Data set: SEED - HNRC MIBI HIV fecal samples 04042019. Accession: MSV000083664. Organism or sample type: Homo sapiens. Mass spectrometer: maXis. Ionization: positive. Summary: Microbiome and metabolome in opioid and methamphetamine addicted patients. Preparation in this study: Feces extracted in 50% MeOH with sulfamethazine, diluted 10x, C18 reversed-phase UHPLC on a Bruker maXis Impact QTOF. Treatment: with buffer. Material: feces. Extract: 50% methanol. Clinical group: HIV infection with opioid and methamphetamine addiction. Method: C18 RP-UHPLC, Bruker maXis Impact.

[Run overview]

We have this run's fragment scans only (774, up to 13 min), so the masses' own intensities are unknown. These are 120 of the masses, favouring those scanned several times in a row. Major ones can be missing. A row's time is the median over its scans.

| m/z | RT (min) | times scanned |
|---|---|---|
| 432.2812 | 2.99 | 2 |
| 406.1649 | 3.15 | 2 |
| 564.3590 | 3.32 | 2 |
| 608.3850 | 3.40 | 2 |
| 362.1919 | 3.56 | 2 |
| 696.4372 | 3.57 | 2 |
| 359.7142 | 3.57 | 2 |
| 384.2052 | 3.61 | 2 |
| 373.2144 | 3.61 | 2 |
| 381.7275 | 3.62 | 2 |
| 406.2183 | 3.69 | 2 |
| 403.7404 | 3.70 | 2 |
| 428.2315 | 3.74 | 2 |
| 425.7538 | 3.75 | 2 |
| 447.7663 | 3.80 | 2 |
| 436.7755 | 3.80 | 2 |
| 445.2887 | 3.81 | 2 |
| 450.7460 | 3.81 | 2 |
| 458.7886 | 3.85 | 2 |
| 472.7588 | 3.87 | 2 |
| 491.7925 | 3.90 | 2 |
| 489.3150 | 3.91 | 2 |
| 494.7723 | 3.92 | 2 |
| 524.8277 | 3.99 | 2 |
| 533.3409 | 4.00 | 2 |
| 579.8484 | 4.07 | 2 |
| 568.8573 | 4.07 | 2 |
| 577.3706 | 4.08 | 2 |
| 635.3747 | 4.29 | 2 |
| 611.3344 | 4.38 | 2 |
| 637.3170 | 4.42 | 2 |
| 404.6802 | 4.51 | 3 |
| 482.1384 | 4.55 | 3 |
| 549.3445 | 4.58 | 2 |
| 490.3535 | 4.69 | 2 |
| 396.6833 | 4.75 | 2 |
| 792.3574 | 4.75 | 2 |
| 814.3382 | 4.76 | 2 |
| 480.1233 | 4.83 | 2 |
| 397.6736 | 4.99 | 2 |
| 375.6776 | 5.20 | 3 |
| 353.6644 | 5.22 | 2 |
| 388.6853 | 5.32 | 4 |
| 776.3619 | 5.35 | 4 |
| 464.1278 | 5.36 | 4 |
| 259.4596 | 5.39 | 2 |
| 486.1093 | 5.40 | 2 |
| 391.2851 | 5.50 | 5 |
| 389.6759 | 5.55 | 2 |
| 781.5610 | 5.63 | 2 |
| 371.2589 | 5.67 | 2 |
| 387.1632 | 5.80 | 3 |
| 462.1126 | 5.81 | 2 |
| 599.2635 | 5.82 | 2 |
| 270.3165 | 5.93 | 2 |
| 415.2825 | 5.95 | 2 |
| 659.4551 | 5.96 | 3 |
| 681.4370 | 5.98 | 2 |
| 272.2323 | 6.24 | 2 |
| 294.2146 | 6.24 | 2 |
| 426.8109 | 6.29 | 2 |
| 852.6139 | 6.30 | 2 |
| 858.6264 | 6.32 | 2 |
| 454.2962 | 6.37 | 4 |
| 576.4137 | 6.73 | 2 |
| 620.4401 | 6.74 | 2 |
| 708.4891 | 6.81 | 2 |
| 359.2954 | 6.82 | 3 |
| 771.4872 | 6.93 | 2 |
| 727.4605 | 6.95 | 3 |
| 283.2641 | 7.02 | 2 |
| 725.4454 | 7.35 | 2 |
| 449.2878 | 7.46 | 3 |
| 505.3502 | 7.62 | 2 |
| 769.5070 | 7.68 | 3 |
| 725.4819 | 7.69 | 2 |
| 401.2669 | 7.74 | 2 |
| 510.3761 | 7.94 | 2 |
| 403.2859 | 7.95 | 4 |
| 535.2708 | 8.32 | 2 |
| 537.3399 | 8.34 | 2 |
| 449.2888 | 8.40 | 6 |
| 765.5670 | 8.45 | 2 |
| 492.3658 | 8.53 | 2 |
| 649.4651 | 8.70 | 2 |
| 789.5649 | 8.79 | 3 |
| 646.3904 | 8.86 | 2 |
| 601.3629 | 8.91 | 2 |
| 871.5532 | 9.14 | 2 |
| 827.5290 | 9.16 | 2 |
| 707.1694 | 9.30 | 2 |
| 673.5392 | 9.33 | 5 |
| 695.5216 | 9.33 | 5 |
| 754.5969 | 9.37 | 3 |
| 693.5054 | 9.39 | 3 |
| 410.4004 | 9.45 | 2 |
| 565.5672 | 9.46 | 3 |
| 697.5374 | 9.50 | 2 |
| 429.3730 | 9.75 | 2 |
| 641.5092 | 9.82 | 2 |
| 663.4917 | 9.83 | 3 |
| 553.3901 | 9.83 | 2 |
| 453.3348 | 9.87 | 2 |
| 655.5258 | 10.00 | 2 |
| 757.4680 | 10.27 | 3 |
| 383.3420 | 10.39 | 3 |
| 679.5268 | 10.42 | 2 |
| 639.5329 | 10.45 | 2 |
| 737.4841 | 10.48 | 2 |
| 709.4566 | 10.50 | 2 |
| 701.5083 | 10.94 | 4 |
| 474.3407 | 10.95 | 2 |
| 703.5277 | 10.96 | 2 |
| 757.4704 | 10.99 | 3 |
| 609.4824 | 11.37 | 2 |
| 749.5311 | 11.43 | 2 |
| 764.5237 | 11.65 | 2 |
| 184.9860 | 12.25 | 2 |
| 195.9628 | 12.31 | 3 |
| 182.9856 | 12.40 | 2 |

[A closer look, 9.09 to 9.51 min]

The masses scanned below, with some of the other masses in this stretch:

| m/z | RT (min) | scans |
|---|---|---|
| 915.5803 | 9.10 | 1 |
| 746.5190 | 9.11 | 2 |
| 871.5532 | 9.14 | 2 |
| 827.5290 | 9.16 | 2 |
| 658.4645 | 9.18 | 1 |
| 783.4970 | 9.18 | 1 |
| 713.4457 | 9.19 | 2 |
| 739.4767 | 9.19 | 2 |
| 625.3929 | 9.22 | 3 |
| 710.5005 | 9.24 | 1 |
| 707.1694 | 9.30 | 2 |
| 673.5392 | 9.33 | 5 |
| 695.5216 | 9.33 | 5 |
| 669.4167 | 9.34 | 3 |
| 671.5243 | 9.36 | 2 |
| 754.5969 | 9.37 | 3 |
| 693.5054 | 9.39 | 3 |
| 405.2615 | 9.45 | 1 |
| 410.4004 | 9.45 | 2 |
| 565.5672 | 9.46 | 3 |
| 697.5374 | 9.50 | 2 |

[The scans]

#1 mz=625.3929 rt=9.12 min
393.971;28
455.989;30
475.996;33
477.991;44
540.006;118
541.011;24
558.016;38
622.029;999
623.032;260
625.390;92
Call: Tentative composition C34H57O10+. This spectrum alone may not be enough to confirm it. Some main peaks are unassigned, so the spectrum may be mixed.

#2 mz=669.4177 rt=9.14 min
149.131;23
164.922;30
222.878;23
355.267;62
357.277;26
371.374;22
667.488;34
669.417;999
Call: Tentative composition C34H62NaO11+. This ion alone may not settle the call.

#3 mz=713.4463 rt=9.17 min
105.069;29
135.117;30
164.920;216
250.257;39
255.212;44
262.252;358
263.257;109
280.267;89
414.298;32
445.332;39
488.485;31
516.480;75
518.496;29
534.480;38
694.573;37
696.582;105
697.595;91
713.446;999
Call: Tentative composition C36H66NaO12+. This ion alone may not settle the call.

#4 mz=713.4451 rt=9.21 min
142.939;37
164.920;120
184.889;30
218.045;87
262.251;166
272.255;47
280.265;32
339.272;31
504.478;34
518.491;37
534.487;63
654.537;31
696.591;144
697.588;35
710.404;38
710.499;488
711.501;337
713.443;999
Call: Tentative composition C36H66NaO12+. This ion alone may not settle the call. Some main peaks are unassigned, so the spectrum may be mixed.

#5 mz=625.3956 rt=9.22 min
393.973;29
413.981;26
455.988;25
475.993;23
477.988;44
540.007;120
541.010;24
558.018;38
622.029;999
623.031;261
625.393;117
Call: Tentative composition C32H58NaO10+. This ion alone may not settle the call. Some main peaks are unassigned, so the spectrum may be mixed.

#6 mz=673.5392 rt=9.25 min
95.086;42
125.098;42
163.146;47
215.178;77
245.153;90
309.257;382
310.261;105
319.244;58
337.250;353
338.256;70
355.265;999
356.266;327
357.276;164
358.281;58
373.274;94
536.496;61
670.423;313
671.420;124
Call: Tentative composition C42H73O6+. A better scan would help confirm this.

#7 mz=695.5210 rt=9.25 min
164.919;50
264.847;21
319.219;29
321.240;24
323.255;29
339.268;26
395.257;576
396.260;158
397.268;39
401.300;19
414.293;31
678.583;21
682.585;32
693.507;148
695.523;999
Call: Tentative composition C42H72NaO6+. A better scan would help confirm this. Estimated probability 0.79.
Fragment ions: m/z 321.240 C18H34NaO3+; m/z 395.257 C24H36NaO3+; m/z 695.523 C42H72NaO6+ precursor

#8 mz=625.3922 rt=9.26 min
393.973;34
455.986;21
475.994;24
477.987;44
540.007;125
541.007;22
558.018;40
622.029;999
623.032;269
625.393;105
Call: Tentative composition C32H58NaO10+. This ion alone may not settle the call. Some main peaks are unassigned, so the spectrum may be mixed.

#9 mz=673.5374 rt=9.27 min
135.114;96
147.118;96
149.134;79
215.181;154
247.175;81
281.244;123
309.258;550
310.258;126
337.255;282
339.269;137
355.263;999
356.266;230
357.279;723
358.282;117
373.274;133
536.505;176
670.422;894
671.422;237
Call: Tentative composition C42H73O6+. Estimated probability 0.69. Likely class: Steroids and steroid derivatives.
Fragment ions: m/z 147.118 C11H15+; m/z 215.181 C16H23+; m/z 309.258 C23H33+; m/z 337.255 C24H33O+; m/z 339.269 C24H35O+; m/z 355.263 C24H35O2+; m/z 357.279 C24H37O2+; m/z 373.274 C24H37O3+

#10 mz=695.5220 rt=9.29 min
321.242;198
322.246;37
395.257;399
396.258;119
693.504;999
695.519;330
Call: Tentative composition C42H72NaO6+. A better scan would help confirm this.

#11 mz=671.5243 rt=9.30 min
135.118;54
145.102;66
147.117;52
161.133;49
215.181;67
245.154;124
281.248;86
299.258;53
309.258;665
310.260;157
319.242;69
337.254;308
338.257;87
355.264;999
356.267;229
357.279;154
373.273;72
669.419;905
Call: Ion C42H71O6+, likely [M+H]+ of C42H70O6; structure open. Estimated probability 0.85. Likely class: Steroids and steroid derivatives. A better scan would help confirm this.
Fragment ions: m/z 135.118 C10H15+; m/z 145.102 C11H13+; m/z 147.117 C11H15+; m/z 161.133 C12H17+; m/z 215.181 C16H23+; m/z 245.154 C16H21O2+; m/z 281.248 C18H33O2+; m/z 299.258 C18H35O3+; m/z 309.258 C23H33+; m/z 319.242 C24H31+; m/z 337.254 C24H33O+; m/z 355.264 C24H35O2+; m/z 357.279 C24H37O2+

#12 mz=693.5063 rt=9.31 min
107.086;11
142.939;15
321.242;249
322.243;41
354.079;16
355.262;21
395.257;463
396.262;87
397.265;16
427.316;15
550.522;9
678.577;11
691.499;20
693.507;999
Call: Elutes with scan 11, and the two masses fit one molecule, C42H70O6, as [M+H]+ there and [M+Na]+ here. The ion is then C42H70NaO6+.
Fragment ions: m/z 355.262 C22H36NaO2+; m/z 395.257 C24H36NaO3+; m/z 693.507 C42H70NaO6+ precursor

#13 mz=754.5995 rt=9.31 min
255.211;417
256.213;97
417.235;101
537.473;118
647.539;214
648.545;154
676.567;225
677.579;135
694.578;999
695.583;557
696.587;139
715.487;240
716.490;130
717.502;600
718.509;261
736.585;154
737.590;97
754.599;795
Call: Losses from the precursor: C2H4O2 to 694.578.

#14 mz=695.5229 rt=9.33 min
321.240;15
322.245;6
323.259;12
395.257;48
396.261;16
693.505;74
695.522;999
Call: Tentative composition C42H72NaO6+. A better scan would help confirm this.

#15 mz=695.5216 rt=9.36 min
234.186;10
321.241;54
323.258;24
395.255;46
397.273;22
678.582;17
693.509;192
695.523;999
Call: Tentative composition C42H72NaO6+.

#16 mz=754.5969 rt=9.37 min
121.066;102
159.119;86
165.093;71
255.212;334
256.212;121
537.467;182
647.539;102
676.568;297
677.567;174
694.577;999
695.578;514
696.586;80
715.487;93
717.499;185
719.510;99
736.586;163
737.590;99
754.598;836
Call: Losses from the precursor: H2O to 736.586, C2H4O2 to 694.577. Small ions: 121.066 C8H9O+.

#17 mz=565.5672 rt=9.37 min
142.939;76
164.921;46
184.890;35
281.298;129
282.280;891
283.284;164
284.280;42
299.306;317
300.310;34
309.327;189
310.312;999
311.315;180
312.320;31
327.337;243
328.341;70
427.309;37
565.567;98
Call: [M+H]+ of C36H72N2O2; probably N-[2-(hexadecanoylamino)ethyl]octadecanamide, CCCCCCCCCCCCCCCCCC(=O)NCCNC(=O)CCCCCCCCCCCCCCC or a near isomer. Estimated probability 0.73. Likely class: Fatty Acyls.
Fragment ions: m/z 282.280 C18H36NO+; m/z 299.306 C18H39N2O+; m/z 309.327 C20H41N2+; m/z 310.312 C20H40NO+; m/z 327.337 C20H43N2O+; m/z 565.567 C36H73N2O2+ precursor

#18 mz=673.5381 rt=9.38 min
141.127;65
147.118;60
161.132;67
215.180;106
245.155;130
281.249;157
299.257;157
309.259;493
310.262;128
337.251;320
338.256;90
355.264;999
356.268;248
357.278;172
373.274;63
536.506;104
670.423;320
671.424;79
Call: Tentative composition C42H73O6+. Estimated probability 0.69. Likely class: Steroids and steroid derivatives.
Fragment ions: m/z 141.127 C9H17O+; m/z 147.118 C11H15+; m/z 215.180 C16H23+; m/z 245.155 C16H21O2+; m/z 281.249 C18H33O2+; m/z 309.259 C23H33+; m/z 355.264 C24H35O2+; m/z 373.274 C24H37O3+

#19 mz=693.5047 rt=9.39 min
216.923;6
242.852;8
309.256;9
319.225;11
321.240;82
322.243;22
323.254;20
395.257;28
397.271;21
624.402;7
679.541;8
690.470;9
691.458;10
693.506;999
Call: Elutes with scan 11, and the two masses fit one molecule, C42H70O6, as [M+H]+ there and [M+Na]+ here. That would make the ion C42H70NaO6+.
Fragment ions: m/z 319.225 C18H32NaO3+; m/z 321.240 C18H34NaO3+; m/z 395.257 C24H36NaO3+; m/z 397.271 C24H38NaO3+; m/z 693.506 C42H70NaO6+ precursor

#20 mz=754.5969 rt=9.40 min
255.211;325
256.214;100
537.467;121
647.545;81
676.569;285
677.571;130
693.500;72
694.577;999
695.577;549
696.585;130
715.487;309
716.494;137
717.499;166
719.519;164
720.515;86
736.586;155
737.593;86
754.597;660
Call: Losses from the precursor: H2O to 736.586, C2H4O2 to 694.577.

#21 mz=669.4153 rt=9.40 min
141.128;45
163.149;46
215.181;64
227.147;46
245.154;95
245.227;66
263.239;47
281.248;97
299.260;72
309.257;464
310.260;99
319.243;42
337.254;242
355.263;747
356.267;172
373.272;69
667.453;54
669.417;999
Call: Reads as siloxane background ion. A better scan would help confirm this. Estimated probability 0.79.

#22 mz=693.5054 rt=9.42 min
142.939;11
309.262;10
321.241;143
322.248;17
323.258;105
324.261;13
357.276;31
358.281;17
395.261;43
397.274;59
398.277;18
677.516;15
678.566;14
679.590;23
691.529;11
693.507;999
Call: Comes out with scan 11, and the two masses fit one molecule, C42H70O6, as [M+H]+ there and [M+Na]+ here. The ion is then C42H70NaO6+.
Fragment ions: m/z 321.241 C18H34NaO3+; m/z 357.276 C22H38NaO2+; m/z 395.261 C26H35O3+; m/z 693.507 C42H70NaO6+ precursor

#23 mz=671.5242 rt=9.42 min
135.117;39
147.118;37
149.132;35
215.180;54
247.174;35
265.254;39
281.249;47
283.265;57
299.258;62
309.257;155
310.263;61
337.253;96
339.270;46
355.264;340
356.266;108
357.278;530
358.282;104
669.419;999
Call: Composition C42H71O6+; not identified further. A better scan would help confirm this.

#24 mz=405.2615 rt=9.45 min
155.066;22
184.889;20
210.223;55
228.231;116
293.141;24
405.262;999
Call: Tentative composition C22H38NaO5+. A better scan would help confirm this.

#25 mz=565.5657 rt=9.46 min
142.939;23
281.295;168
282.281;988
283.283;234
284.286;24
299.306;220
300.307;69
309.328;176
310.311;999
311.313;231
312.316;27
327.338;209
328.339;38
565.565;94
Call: [M+H]+ of C36H72N2O2; probably N-[2-(hexadecanoylamino)ethyl]octadecanamide, CCCCCCCCCCCCCCCCCC(=O)NCCNC(=O)CCCCCCCCCCCCCCC or a near isomer. Estimated probability 0.73. Likely class: Fatty Acyls.
Fragment ions: m/z 281.295 C18H37N2+; m/z 282.281 C18H36NO+; m/z 299.306 C18H39N2O+; m/z 309.328 C20H41N2+; m/z 310.311 C20H40NO+; m/z 327.338 C20H43N2O+; m/z 565.565 C36H73N2O2+ precursor

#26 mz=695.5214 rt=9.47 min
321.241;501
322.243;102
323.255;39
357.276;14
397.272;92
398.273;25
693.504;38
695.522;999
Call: Tentative composition C42H72NaO6+. A better scan would help confirm this. Estimated probability 0.79.
Fragment ions: m/z 321.241 C18H34NaO3+; m/z 397.272 C24H38NaO3+; m/z 695.522 C42H72NaO6+ precursor

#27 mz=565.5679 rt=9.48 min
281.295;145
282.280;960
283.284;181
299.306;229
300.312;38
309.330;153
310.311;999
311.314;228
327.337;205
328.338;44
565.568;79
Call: [M+H]+ of C36H72N2O2; probably N-[2-(hexadecanoylamino)ethyl]octadecanamide, CCCCCCCCCCCCCCCCCC(=O)NCCNC(=O)CCCCCCCCCCCCCCC or a near isomer. Estimated probability 0.73. Likely class: Fatty Acyls.
Fragment ions: m/z 282.280 C18H36NO+; m/z 299.306 C18H39N2O+; m/z 310.311 C20H40NO+; m/z 327.337 C20H43N2O+; m/z 565.568 C36H73N2O2+ precursor

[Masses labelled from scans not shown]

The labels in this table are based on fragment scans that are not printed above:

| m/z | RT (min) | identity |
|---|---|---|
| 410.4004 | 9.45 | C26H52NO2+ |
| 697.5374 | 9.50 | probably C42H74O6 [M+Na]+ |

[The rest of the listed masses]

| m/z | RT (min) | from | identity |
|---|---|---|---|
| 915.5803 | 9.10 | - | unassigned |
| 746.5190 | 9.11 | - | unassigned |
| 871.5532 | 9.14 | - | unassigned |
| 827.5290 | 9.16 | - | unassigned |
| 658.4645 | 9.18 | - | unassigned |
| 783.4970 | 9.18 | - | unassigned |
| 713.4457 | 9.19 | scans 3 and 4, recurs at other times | tentatively C36H66NaO12+ (perhaps background, or a peak's tail) |
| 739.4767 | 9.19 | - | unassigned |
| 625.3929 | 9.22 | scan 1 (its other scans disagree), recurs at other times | tentatively C34H57O10+ (the spectrum may be mixed) (perhaps background, or a peak's tail) |
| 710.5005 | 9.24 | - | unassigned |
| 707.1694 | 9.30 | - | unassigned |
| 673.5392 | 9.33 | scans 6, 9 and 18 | tentatively C42H73O6+ |
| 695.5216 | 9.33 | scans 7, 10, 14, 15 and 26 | tentatively C42H72NaO6+ |
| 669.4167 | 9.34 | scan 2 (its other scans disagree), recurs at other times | tentatively C34H62NaO11+ (perhaps background, or a peak's tail) |
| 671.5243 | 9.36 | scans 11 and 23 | probably C42H70O6 [M+H]+ |
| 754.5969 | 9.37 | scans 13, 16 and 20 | unassigned |
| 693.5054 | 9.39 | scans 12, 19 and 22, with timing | probably [M+Na]+ of the molecule that gives 671.5243 (C42H70O6) |
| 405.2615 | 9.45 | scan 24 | tentatively C22H38NaO5+ |
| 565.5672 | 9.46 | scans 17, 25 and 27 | likely N-[2-(hexadecanoylamino)ethyl]octadecanamide or an isomer, C36H72N2O2 [M+H]+, usually a lab contaminant |

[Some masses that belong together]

- At 9.36 min, 2 masses probably come from one molecule, C42H70O6: 671.5243 [M+H]+ and 693.5054 [M+Na]+.